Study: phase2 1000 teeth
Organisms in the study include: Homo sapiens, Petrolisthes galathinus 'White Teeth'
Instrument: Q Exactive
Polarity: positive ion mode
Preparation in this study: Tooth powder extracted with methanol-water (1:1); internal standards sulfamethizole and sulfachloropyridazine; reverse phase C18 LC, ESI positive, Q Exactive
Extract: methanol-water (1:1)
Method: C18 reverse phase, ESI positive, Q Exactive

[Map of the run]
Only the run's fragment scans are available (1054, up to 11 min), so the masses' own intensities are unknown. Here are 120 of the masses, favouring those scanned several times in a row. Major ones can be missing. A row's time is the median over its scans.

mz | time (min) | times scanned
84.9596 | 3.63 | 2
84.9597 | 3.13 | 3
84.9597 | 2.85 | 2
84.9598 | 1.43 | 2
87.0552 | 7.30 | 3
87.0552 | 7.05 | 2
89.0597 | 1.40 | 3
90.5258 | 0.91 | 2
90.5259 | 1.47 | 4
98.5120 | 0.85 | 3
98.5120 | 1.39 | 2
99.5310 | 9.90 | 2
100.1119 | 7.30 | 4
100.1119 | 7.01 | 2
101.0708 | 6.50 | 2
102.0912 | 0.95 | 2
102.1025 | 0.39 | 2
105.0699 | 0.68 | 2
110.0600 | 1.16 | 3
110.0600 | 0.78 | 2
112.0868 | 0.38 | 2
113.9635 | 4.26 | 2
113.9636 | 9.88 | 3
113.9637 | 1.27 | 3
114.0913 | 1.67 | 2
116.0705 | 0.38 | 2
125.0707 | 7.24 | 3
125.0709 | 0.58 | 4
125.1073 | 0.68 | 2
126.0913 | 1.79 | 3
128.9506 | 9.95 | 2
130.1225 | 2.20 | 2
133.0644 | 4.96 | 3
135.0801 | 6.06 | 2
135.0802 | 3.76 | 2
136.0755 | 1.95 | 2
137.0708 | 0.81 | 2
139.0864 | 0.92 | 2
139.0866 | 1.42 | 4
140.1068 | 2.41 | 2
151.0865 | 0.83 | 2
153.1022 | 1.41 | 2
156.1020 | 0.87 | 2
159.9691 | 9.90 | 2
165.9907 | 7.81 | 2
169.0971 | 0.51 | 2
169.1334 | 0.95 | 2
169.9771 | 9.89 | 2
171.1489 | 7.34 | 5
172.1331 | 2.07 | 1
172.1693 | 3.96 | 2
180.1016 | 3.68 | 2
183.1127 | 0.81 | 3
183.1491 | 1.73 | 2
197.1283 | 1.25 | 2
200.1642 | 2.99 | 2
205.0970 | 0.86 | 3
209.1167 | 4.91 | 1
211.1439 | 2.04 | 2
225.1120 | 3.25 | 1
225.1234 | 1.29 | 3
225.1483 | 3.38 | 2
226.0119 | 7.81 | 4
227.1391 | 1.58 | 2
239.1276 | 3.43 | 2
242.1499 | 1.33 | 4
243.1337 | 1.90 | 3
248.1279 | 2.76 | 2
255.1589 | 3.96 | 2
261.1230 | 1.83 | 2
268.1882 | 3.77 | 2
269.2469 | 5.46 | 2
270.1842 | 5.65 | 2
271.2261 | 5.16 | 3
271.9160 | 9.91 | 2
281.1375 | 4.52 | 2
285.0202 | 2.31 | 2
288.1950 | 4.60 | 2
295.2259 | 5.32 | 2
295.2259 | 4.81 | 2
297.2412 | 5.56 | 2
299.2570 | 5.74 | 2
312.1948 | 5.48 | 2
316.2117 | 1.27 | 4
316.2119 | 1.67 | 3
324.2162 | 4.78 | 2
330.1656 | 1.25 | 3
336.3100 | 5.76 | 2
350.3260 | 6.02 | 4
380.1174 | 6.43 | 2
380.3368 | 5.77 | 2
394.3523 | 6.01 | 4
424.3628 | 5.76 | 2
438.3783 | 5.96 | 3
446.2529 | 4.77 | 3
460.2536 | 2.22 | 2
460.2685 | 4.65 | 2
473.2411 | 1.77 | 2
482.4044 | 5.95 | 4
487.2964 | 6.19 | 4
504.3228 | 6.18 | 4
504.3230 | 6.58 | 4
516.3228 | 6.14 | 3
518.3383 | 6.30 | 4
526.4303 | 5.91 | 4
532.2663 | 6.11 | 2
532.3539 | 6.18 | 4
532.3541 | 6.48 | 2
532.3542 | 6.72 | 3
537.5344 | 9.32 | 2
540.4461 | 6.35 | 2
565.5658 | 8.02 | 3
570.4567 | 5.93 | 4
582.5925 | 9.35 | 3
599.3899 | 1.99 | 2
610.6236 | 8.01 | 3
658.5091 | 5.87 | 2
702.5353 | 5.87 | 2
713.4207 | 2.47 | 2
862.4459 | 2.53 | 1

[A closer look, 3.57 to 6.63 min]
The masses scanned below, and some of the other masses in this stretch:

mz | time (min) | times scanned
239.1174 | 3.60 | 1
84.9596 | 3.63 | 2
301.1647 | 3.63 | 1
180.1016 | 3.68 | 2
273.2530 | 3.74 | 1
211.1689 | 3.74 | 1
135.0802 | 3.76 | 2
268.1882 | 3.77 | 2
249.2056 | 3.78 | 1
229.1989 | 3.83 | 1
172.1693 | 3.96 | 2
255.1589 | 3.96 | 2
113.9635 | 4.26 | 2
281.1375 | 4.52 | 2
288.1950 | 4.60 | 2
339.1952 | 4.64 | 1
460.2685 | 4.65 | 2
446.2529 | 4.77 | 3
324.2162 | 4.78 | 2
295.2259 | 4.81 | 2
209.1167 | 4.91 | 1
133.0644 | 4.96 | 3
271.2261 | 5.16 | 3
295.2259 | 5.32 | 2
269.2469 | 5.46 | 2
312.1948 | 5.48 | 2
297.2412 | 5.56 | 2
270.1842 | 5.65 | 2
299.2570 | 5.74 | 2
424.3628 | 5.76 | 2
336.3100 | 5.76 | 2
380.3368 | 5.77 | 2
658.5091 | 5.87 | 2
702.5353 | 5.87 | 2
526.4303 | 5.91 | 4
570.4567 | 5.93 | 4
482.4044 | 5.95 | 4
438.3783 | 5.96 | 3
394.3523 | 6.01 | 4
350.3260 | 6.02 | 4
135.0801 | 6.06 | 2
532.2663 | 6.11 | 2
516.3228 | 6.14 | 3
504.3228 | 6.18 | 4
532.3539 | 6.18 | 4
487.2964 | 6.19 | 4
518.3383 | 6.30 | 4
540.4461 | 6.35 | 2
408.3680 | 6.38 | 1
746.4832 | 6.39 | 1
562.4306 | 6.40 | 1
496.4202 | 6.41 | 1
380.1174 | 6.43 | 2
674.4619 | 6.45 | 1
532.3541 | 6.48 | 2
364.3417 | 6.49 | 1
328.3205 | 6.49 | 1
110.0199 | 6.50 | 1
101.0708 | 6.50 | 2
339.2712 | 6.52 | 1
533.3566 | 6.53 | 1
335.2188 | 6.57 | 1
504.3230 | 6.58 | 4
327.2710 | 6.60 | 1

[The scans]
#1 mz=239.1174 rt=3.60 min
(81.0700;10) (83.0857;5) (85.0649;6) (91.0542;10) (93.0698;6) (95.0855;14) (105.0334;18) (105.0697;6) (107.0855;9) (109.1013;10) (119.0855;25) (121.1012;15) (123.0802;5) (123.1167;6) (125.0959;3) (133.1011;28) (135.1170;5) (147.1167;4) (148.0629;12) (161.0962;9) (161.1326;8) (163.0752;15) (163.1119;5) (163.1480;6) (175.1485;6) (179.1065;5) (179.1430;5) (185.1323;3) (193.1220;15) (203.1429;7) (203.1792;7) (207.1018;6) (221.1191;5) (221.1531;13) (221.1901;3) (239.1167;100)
Likely formula C15H14N2O ([M+H]+, ion C15H15N2O+).

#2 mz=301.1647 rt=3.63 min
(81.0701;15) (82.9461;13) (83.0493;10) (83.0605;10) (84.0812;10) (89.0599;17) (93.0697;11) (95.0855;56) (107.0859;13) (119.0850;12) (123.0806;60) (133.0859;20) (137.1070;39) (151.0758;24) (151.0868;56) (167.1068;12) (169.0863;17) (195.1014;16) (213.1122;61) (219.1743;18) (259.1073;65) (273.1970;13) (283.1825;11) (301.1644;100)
The ion at 151.0868 would be the monomer if this is a proton-bound dimer. Fragments with one fitting formula: 169.0863 C9H13O3+, 151.0868 C8H11N2O+, 151.0758 C9H11O2+, 137.1070 C8H13N2+, 133.0859 C6H13O3+, 123.0806 C8H11O+, 119.0850 C9H11+, 107.0859 C8H11+, 95.0855 C7H11+, 93.0697 C7H9+, 89.0599 C4H9O2+, 84.0812 C5H10N+, 83.0605 C4H7N2+, 83.0493 C5H7O+, 81.0701 C6H9+. No formula scored well. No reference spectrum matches.

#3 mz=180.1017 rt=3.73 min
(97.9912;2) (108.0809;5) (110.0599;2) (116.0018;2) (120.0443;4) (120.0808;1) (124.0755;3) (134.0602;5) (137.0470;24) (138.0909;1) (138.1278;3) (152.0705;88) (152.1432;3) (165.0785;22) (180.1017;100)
Tentatively ethyl 4-(methylamino)benzoate, CCOC(=O)c1ccc(NC)cc1 (C10H13NO2, [M+H]+). Class: Benzene and substituted derivatives.
Ranked candidates for C10H13NO2 [M+H]+: 54% ethyl 4-(methylamino)benzoate, CCOC(=O)c1ccc(NC)cc1; 46% none of these
Fragment ions: m/z 108.0809 C7H10N+ loss of C3H4O2; m/z 120.0443 C7H6NO+ loss of C3H8O; m/z 134.0602 C8H8NO+ loss of C2H6O; m/z 137.0470 C7H7NO2+•; m/z 152.0705 C8H10NO2+ loss of C2H4; m/z 165.0785 C9H11NO2+•; m/z 180.1017 C10H14NO2+ precursor

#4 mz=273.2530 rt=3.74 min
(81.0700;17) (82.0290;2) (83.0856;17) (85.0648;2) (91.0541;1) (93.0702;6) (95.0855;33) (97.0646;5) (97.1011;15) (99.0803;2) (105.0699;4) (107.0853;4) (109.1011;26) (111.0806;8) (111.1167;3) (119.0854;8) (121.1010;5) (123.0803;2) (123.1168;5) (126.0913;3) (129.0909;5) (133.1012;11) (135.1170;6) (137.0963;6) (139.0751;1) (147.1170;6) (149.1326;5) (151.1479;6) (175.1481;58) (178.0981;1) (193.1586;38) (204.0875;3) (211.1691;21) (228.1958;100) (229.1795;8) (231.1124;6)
Neutral losses: C2H7N to 228.1958. Fragments with one fitting formula: 97.1011 C7H13+, 83.0856 C6H11+. Candidate ion formulas, none certain: C15H33N2O2+, score 0.13. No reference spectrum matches.

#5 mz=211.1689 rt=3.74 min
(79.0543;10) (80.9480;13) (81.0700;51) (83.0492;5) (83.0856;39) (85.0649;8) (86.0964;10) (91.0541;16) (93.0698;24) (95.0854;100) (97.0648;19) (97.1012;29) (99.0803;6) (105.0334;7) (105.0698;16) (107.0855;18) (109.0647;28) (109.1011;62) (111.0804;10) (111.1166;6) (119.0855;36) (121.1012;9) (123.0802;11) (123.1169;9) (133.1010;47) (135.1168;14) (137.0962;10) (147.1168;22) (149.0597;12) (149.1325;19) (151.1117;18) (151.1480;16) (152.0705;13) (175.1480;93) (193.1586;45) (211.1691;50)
Neutral losses: H2O to 193.1586, 2 H2O to 175.1480, C2H4O2 to 151.1480. Fragments with one fitting formula: 151.1480 C11H19+, 151.1117 C10H15O+, 149.1325 C11H17+, 137.0962 C9H13O+, 135.1168 C10H15+, 123.1169 C9H15+, 121.1012 C9H13+, 111.1166 C8H15+, 111.0804 C7H11O+, 109.1011 C8H13+, 109.0647 C7H9O+, 107.0855 C8H11+, 99.0803 C6H11O+, 97.1012 C7H13+, 97.0648 C6H9O+, 95.0854 C7H11+, 93.0698 C7H9+, 85.0649 C5H9O+, 83.0856 C6H11+, 81.0700 C6H9+, 79.0543 C6H7+. No formula scored well. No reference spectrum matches.

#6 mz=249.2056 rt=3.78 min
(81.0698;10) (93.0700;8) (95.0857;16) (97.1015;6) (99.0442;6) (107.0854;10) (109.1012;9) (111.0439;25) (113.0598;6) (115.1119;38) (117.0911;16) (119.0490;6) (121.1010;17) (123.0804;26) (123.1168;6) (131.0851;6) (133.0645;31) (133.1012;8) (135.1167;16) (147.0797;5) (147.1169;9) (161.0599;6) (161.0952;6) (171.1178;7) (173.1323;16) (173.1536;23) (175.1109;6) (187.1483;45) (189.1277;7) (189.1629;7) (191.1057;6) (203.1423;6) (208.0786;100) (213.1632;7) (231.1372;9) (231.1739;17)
Best ion formula, uncertain: C13H29O4+.

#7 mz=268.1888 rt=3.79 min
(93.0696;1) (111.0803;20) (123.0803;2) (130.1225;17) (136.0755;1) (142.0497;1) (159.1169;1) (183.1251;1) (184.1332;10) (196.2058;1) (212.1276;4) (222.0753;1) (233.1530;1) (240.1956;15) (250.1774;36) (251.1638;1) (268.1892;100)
Best ion formula, uncertain: C15H26NO3+. This scan alone may not settle the call.
Fragment ions: m/z 111.0803 C7H11O+; m/z 123.0803 C8H11O+; m/z 130.1225 C7H16NO+; m/z 184.1332 C10H18NO2+ loss of C5H8O; m/z 212.1276 C11H18NO3+ loss of C4H8; m/z 240.1956 C14H26NO2+ loss of CO; m/z 268.1892 C15H26NO3+ precursor

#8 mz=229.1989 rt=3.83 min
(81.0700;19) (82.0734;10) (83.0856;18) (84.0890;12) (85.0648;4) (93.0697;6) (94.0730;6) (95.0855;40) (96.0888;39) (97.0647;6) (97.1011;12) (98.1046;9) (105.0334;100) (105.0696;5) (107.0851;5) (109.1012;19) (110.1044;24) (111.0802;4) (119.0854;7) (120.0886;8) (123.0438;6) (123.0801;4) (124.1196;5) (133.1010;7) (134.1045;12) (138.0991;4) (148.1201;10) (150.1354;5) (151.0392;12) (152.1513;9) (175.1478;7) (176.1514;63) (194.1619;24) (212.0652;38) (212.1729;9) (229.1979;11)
Ion formula C13H26NO2+; adduct and structure open. What was isolated is the M+1 isotope of that ion.

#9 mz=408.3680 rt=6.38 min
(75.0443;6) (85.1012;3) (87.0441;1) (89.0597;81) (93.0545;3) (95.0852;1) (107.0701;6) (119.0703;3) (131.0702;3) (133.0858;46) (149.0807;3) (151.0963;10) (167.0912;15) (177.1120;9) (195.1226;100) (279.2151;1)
[M+NH4]+ of C22H46O5; a weak lead is 2-[2-[2-(2-tetradecoxyethoxy)ethoxy]ethoxy]ethanol, CCCCCCCCCCCCCCOCCOCCOCCOCCO or something close to it. Class: Organooxygen compounds.
Fragment ions: m/z 75.0443 C3H7O2+; m/z 107.0701 C4H11O3+; m/z 151.0963 C6H15O4+; m/z 167.0912 C6H15O5+; m/z 195.1226 C8H19O5+

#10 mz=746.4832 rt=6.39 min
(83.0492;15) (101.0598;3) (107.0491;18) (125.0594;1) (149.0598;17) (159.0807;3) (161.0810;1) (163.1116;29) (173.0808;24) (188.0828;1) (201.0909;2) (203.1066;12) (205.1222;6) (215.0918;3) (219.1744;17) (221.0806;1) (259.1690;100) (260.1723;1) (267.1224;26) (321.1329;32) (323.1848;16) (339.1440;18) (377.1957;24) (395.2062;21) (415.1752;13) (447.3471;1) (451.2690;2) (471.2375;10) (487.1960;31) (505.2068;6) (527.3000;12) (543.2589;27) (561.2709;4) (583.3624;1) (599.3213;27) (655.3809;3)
Likely formula C42H64O10 ([M+NH4]+, ion C42H68NO10+).
Ranked candidates for C42H64O10 [M+NH4]+: 6% CC(C)(C)c1cc(CCC(=O)OCC(CO)(COC(=O)CCO)COC(=O)CCc2cc(C(C)(C)C)c(O)c(C(C)(C)C)c2)cc(C(C)(C)C)c1O (in silico); 6% CC(C)(C)c1cc(CCC(=O)OCC(CO)(COCCC(=O)O)COC(=O)CCc2cc(C(C)(C)C)c(O)c(C(C)(C)C)c2)cc(C(C)(C)C)c1O (in silico); 88% none of these
Fragment ions: m/z 83.0492 C5H7O+; m/z 107.0491 C7H7O+; m/z 149.0598 C9H9O2+; m/z 163.1116 C11H15O+; m/z 173.0808 C8H13O4+; m/z 203.1066 C13H15O2+; m/z 205.1222 C13H17O2+; m/z 219.1744 C15H23O+; m/z 259.1690 C17H23O2+; m/z 267.1224 C14H19O5+; m/z 321.1329 C17H21O6+; m/z 323.1848 C18H27O5+; m/z 339.1440 C17H23O7+; m/z 377.1957 C21H29O6+; m/z 395.2062 C21H31O7+; m/z 415.1752 C23H27O7+; m/z 471.2375 C27H35O7+; m/z 505.2068 C26H33O10+; m/z 527.3000 C31H43O7+

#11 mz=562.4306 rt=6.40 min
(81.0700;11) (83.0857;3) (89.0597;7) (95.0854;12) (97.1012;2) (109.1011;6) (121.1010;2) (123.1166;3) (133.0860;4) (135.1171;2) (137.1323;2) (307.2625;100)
[M+NH4]+ of C30H56O8; a weak lead is CCCCCC=CCC=CCCCCCCCC(=O)OCCOCCOCCOCCOCCOCCO or something close to it.
Fragment ions: m/z 81.0700 C6H9+; m/z 95.0854 C7H11+; m/z 109.1011 C8H13+; m/z 307.2625 C20H35O2+

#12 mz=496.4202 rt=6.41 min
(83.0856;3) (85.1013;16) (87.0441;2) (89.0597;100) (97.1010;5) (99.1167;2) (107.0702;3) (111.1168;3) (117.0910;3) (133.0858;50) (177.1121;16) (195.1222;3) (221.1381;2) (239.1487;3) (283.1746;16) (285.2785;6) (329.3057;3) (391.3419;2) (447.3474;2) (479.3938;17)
[M+NH4]+ of C26H54O7; a weak lead is 3,6,9,12,15,18-Hexaoxadotriacontan-1-ol, CCCCCCCCCCCCCCOCCOCCOCCOCCOCCOCCO or something close to it.
Fragment ions: m/z 85.1013 C6H13+; m/z 97.1010 C7H13+; m/z 283.1746 C12H27O7+; m/z 479.3938 C26H55O7+ loss of NH3

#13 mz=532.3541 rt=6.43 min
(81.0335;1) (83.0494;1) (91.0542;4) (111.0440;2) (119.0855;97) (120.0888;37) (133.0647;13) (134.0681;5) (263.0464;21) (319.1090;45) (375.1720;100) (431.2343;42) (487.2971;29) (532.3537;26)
Neutral losses: C2H7N to 487.2971. Fragments with one fitting formula: 119.0855 C9H11+. No formula scored well. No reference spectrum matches.

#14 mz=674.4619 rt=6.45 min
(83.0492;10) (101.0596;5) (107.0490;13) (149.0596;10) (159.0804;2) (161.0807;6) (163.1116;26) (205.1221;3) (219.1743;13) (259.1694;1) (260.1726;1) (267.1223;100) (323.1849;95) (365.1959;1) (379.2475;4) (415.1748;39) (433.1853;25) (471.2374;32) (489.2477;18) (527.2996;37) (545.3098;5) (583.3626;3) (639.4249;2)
[M+NH4]+ of C39H60O8, probably CC(C)(C)c1cc(CCC(=O)OCC(CO)(CO)COC(=O)CCc2cc(C(C)(C)C)c(O)c(C(C)(C)C)c2)cc(C(C)(C)C)c1O.
Ranked candidates for C39H60O8 [M+NH4]+: 77% CC(C)(C)c1cc(CCC(=O)OCC(CO)(CO)COC(=O)CCc2cc(C(C)(C)C)c(O)c(C(C)(C)C)c2)cc(C(C)(C)C)c1O; 23% none of these
Fragment ions: m/z 83.0492 C5H7O+; m/z 101.0596 C5H9O2+; m/z 107.0490 C7H7O+ hydroxybenzyl; m/z 149.0596 C9H9O2+; m/z 161.0807 C7H13O4+; m/z 163.1116 C11H15O+; m/z 219.1743 C15H23O+; m/z 267.1223 C14H19O5+; m/z 323.1849 C18H27O5+; m/z 379.2475 C22H35O5+; m/z 433.1853 C23H29O8+; m/z 489.2477 C27H37O8+; m/z 545.3098 C31H45O8+

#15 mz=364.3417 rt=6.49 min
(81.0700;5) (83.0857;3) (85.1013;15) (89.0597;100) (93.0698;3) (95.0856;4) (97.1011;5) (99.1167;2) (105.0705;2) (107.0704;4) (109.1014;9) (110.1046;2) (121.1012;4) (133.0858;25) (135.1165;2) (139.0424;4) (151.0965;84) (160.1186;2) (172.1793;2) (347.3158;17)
[M+NH4]+ of C20H42O4; a weak lead is 2-[2-(2-tetradecoxyethoxy)ethoxy]ethanol, CCCCCCCCCCCCCCOCCOCCOCCO or something close to it.
Fragment ions: m/z 81.0700 C6H9+; m/z 85.1013 C6H13+; m/z 97.1011 C7H13+; m/z 109.1014 C8H13+; m/z 121.1012 C9H13+; m/z 151.0965 C6H15O4+; m/z 347.3158 C20H43O4+ loss of NH3

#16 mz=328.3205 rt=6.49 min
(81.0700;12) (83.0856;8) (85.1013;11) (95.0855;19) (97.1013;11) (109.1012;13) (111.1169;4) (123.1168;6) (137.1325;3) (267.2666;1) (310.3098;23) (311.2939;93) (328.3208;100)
Likely NAE 18:0, CCCCCCCCCCCCCCCCCC(=O)NCCO or a close isomer (C20H41NO2, [M+H]+).
Fragment ions: m/z 81.0700 C6H9+; m/z 83.0856 C6H11+; m/z 85.1013 C6H13+; m/z 95.0855 C7H11+; m/z 97.1013 C7H13+; m/z 109.1012 C8H13+; m/z 111.1169 C8H15+; m/z 123.1168 C9H15+; m/z 310.3098 C20H40NO+ loss of H2O; m/z 311.2939 C20H39O2+ loss of NH3; m/z 328.3208 C20H42NO2+ precursor

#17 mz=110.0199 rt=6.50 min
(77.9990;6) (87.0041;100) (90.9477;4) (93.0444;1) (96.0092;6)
Likely inorganic or metal-containing ion. This scan alone may not settle the call.

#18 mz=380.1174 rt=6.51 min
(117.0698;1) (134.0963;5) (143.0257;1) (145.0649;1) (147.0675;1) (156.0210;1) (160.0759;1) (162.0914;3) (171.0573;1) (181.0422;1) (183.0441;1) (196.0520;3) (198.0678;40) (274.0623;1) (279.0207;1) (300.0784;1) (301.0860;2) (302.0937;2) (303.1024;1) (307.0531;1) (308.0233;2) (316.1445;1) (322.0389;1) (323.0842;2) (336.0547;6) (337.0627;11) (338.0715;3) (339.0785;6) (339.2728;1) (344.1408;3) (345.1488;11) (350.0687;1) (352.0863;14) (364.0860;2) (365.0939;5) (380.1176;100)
Neutral losses: C2H4 to 352.0863. Candidate ion formulas, none certain: C20H24Cl2NO2+, score 0.70. Top candidate: [M+H]+ of C20H23Cl2NO2. Assuming C20H24Cl2NO2+: assigned product ions: 364.0860 C19H20Cl2NO2+, 352.0863 C18H20Cl2NO2+, 344.1408 C20H23ClNO2+, 338.0715 C17H18Cl2NO2+, 336.0547 C17H16Cl2NO2+, 308.0233 C15H12Cl2NO2+, 302.0937 C17H17ClNO2+, 198.0678 C10H13ClNO+, 196.0520 C10H11ClNO+, 162.0914 C10H12NO+, 134.0963 C9H12N+. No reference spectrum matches.

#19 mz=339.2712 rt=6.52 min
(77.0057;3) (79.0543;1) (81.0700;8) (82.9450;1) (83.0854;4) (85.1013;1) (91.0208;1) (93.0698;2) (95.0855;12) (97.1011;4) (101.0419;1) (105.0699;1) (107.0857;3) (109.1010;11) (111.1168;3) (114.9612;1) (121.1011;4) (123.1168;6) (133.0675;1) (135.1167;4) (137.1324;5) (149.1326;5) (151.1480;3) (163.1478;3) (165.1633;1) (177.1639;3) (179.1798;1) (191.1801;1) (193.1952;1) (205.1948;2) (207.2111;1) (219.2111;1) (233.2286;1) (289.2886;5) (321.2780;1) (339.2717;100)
Candidate ion formulas, none certain: C21H39OS+, score 0.89. Assuming C21H39OS+: fragment formulas: 289.2886 C21H37+, 219.2111 C16H27+, 207.2111 C15H27+, 205.1948 C15H25+, 193.1952 C14H25+, 191.1801 C14H23+, 179.1798 C13H23+, 177.1639 C13H21+, 165.1633 C12H21+, 163.1478 C12H19+, 151.1480 C11H19+, 149.1326 C11H17+, 137.1324 C10H17+, 135.1167 C10H15+, 133.0675 C6H13OS+, 123.1168 C9H15+, 121.1011 C9H13+, 111.1168 C8H15+, 109.1010 C8H13+, 107.0857 C8H11+, 105.0699 C8H9+, 101.0419 C5H9S+, 97.1011 C7H13+, 95.0855 C7H11+, 93.0698 C7H9+, 91.0208 C3H7OS+, 85.1013 C6H13+, 83.0854 C6H11+, 81.0700 C6H9+, 79.0543 C6H7+, 77.0057 C2H5OS+. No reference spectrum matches.

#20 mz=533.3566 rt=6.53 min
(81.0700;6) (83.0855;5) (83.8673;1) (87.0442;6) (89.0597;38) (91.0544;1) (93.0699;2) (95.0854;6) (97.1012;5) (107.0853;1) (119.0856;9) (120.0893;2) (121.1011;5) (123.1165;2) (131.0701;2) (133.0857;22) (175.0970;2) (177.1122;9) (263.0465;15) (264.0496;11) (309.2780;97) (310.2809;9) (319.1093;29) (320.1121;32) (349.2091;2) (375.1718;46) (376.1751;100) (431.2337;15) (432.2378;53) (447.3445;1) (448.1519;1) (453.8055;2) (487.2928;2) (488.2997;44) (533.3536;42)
Neutral losses: C2H7N to 488.2997. Fragments with one fitting formula: 133.0857 C6H13O3+, 119.0856 C9H11+, 95.0854 C7H11+, 89.0597 C4H9O2+, 87.0442 C4H7O2+, 83.0855 C6H11+, 81.0700 C6H9+. Candidate ion formulas, none certain: C30H49N2O6+, score 0.39. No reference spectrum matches.

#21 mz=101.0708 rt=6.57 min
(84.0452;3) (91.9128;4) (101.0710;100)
Ion formula C4H9N2O+; adduct and structure open. This scan alone may not settle the call.

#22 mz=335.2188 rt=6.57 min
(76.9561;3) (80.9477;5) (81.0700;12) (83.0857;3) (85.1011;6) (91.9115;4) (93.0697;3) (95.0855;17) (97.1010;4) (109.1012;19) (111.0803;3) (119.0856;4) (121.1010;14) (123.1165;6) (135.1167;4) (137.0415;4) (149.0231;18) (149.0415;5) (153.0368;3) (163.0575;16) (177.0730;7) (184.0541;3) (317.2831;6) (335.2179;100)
Likely formula C18H32O4 ([M+Na]+, ion C18H32NaO4+).
Fragment ions: m/z 81.0700 C6H9+; m/z 83.0857 C6H11+; m/z 85.1011 C6H13+; m/z 93.0697 C7H9+; m/z 95.0855 C7H11+; m/z 97.1010 C7H13+; m/z 109.1012 C8H13+; m/z 111.0803 C7H11O+; m/z 119.0856 C9H11+; m/z 121.1010 C9H13+; m/z 123.1165 C9H15+; m/z 135.1167 C10H15+; m/z 335.2179 C18H32NaO4+ precursor

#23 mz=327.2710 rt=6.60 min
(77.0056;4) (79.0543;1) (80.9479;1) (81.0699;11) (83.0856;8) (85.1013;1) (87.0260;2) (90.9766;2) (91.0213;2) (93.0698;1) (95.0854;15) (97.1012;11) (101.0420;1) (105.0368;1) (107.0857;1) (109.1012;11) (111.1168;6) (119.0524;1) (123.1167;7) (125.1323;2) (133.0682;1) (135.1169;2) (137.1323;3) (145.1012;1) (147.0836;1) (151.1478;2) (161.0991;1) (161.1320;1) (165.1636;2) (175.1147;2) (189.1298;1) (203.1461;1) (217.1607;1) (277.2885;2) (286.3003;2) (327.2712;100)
Best ion formula, uncertain: C20H39OS+.
Fragment ions: m/z 77.0056 C2H5OS+; m/z 79.0543 C6H7+; m/z 81.0699 C6H9+; m/z 83.0856 C6H11+; m/z 85.1013 C6H13+; m/z 87.0260 C4H7S+; m/z 91.0213 C3H7OS+; m/z 93.0698 C7H9+; m/z 95.0854 C7H11+; m/z 97.1012 C7H13+; m/z 101.0420 C5H9S+; m/z 105.0368 C4H9OS+; m/z 107.0857 C8H11+; m/z 109.1012 C8H13+; m/z 111.1168 C8H15+; m/z 119.0524 C5H11OS+; m/z 123.1167 C9H15+; m/z 125.1323 C9H17+; m/z 133.0682 C6H13OS+; m/z 135.1169 C10H15+; m/z 137.1323 C10H17+; m/z 147.0836 C7H15OS+; m/z 151.1478 C11H19+; m/z 161.0991 C8H17OS+; m/z 161.1320 C12H17+; m/z 165.1636 C12H21+; m/z 175.1147 C9H19OS+; m/z 189.1298 C10H21OS+; m/z 203.1461 C11H23OS+; m/z 277.2885 C20H37+ loss of H2OS; m/z 327.2712 C20H39OS+ precursor

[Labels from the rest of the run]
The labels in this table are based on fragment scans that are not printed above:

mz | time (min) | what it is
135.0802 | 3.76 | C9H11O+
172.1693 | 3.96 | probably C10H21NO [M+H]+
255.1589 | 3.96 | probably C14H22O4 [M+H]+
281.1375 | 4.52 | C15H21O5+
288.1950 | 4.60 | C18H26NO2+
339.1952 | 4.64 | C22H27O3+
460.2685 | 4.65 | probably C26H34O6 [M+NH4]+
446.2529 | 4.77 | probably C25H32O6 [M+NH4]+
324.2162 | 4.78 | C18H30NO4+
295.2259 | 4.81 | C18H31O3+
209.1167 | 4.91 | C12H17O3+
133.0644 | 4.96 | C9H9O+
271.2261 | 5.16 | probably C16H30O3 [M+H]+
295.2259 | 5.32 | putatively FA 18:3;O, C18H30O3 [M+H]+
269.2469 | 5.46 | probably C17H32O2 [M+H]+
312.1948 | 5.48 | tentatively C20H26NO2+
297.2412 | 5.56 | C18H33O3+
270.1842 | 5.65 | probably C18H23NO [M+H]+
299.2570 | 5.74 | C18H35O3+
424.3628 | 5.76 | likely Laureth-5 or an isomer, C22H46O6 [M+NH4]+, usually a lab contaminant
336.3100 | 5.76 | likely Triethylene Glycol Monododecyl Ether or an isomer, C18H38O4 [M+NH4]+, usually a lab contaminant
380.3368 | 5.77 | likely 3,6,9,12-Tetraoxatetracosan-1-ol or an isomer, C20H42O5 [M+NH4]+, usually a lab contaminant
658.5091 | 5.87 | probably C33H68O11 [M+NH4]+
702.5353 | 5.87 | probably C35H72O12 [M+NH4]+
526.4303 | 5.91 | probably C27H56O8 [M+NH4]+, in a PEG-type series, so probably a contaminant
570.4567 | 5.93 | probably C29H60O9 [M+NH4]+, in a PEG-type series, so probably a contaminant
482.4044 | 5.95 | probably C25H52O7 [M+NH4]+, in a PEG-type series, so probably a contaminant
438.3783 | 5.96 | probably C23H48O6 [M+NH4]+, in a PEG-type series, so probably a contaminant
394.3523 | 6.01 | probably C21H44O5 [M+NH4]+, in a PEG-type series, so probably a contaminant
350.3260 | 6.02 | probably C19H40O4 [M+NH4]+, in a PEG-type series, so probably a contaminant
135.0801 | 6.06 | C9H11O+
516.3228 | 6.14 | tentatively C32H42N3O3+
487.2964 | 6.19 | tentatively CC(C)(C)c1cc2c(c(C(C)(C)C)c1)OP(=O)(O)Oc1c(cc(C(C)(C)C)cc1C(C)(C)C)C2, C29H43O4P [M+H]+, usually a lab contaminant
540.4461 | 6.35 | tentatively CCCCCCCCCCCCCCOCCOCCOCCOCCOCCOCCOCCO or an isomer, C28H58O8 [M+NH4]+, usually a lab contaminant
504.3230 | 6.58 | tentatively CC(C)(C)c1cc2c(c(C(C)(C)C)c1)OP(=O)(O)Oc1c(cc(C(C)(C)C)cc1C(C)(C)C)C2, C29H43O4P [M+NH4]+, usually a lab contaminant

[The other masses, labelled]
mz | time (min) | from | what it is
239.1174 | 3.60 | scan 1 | probably C15H14N2O [M+H]+
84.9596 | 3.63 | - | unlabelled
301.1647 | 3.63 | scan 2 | unlabelled
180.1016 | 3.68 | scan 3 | tentatively ethyl 4-(methylamino)benzoate, C10H13NO2 [M+H]+
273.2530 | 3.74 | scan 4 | unlabelled
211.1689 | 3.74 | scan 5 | unlabelled
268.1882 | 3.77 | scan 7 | tentatively C15H26NO3+
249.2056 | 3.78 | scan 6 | tentatively C13H29O4+
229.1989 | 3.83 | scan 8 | perhaps an isotope peak of C13H26NO2+
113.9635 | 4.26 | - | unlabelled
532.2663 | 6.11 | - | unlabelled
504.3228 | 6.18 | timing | probably [M+NH4]+ of the molecule that gives 487.2964 (C29H43O4P), usually a lab contaminant
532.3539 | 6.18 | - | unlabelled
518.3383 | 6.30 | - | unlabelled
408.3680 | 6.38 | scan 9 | tentatively 2-[2-[2-(2-tetradecoxyethoxy)ethoxy]ethoxy]ethanol or an isomer, C22H46O5 [M+NH4]+, usually a lab contaminant
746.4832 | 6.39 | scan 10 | probably C42H64O10 [M+NH4]+
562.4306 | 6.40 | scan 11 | tentatively CCCCCC=CCC=CCCCCCCCC(=O)OCCOCCOCCOCCOCCOCCO or an isomer, C30H56O8 [M+NH4]+, usually a lab contaminant
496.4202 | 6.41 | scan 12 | tentatively 3,6,9,12,15,18-Hexaoxadotriacontan-1-ol or an isomer, C26H54O7 [M+NH4]+, usually a lab contaminant
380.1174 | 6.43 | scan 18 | unlabelled
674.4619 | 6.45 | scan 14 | likely CC(C)(C)c1cc(CCC(=O)OCC(CO)(CO)COC(=O)CCc2cc(C(C)(C)C)c(O)c(C(C)(C)C)c2)cc(C(C)(C)C)c1O, C39H60O8 [M+NH4]+, usually a lab contaminant
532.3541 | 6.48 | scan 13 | unlabelled
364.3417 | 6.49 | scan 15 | tentatively 2-[2-(2-tetradecoxyethoxy)ethoxy]ethanol or an isomer, C20H42O4 [M+NH4]+, usually a lab contaminant
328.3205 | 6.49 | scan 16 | likely NAE 18:0 or an isomer, C20H41NO2 [M+H]+
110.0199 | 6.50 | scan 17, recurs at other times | probably an inorganic or metal-containing ion (perhaps background, or a peak's tail)
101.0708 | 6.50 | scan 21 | probably C4H9N2O+
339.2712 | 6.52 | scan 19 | unlabelled
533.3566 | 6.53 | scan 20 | unlabelled
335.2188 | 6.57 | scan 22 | probably C18H32O4 [M+Na]+
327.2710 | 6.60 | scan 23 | tentatively C20H39OS+

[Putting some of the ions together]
- At 6.19 min, 2 masses probably come from one molecule, tentatively CC(C)(C)c1cc2c(c(C(C)(C)C)c1)OP(=O)(O)Oc1c(cc(C(C)(C)C)cc1C(C)(C)C)C2 (C29H43O4P), usually a lab contaminant: 487.2964 [M+H]+ and 504.3228 [M+NH4]+.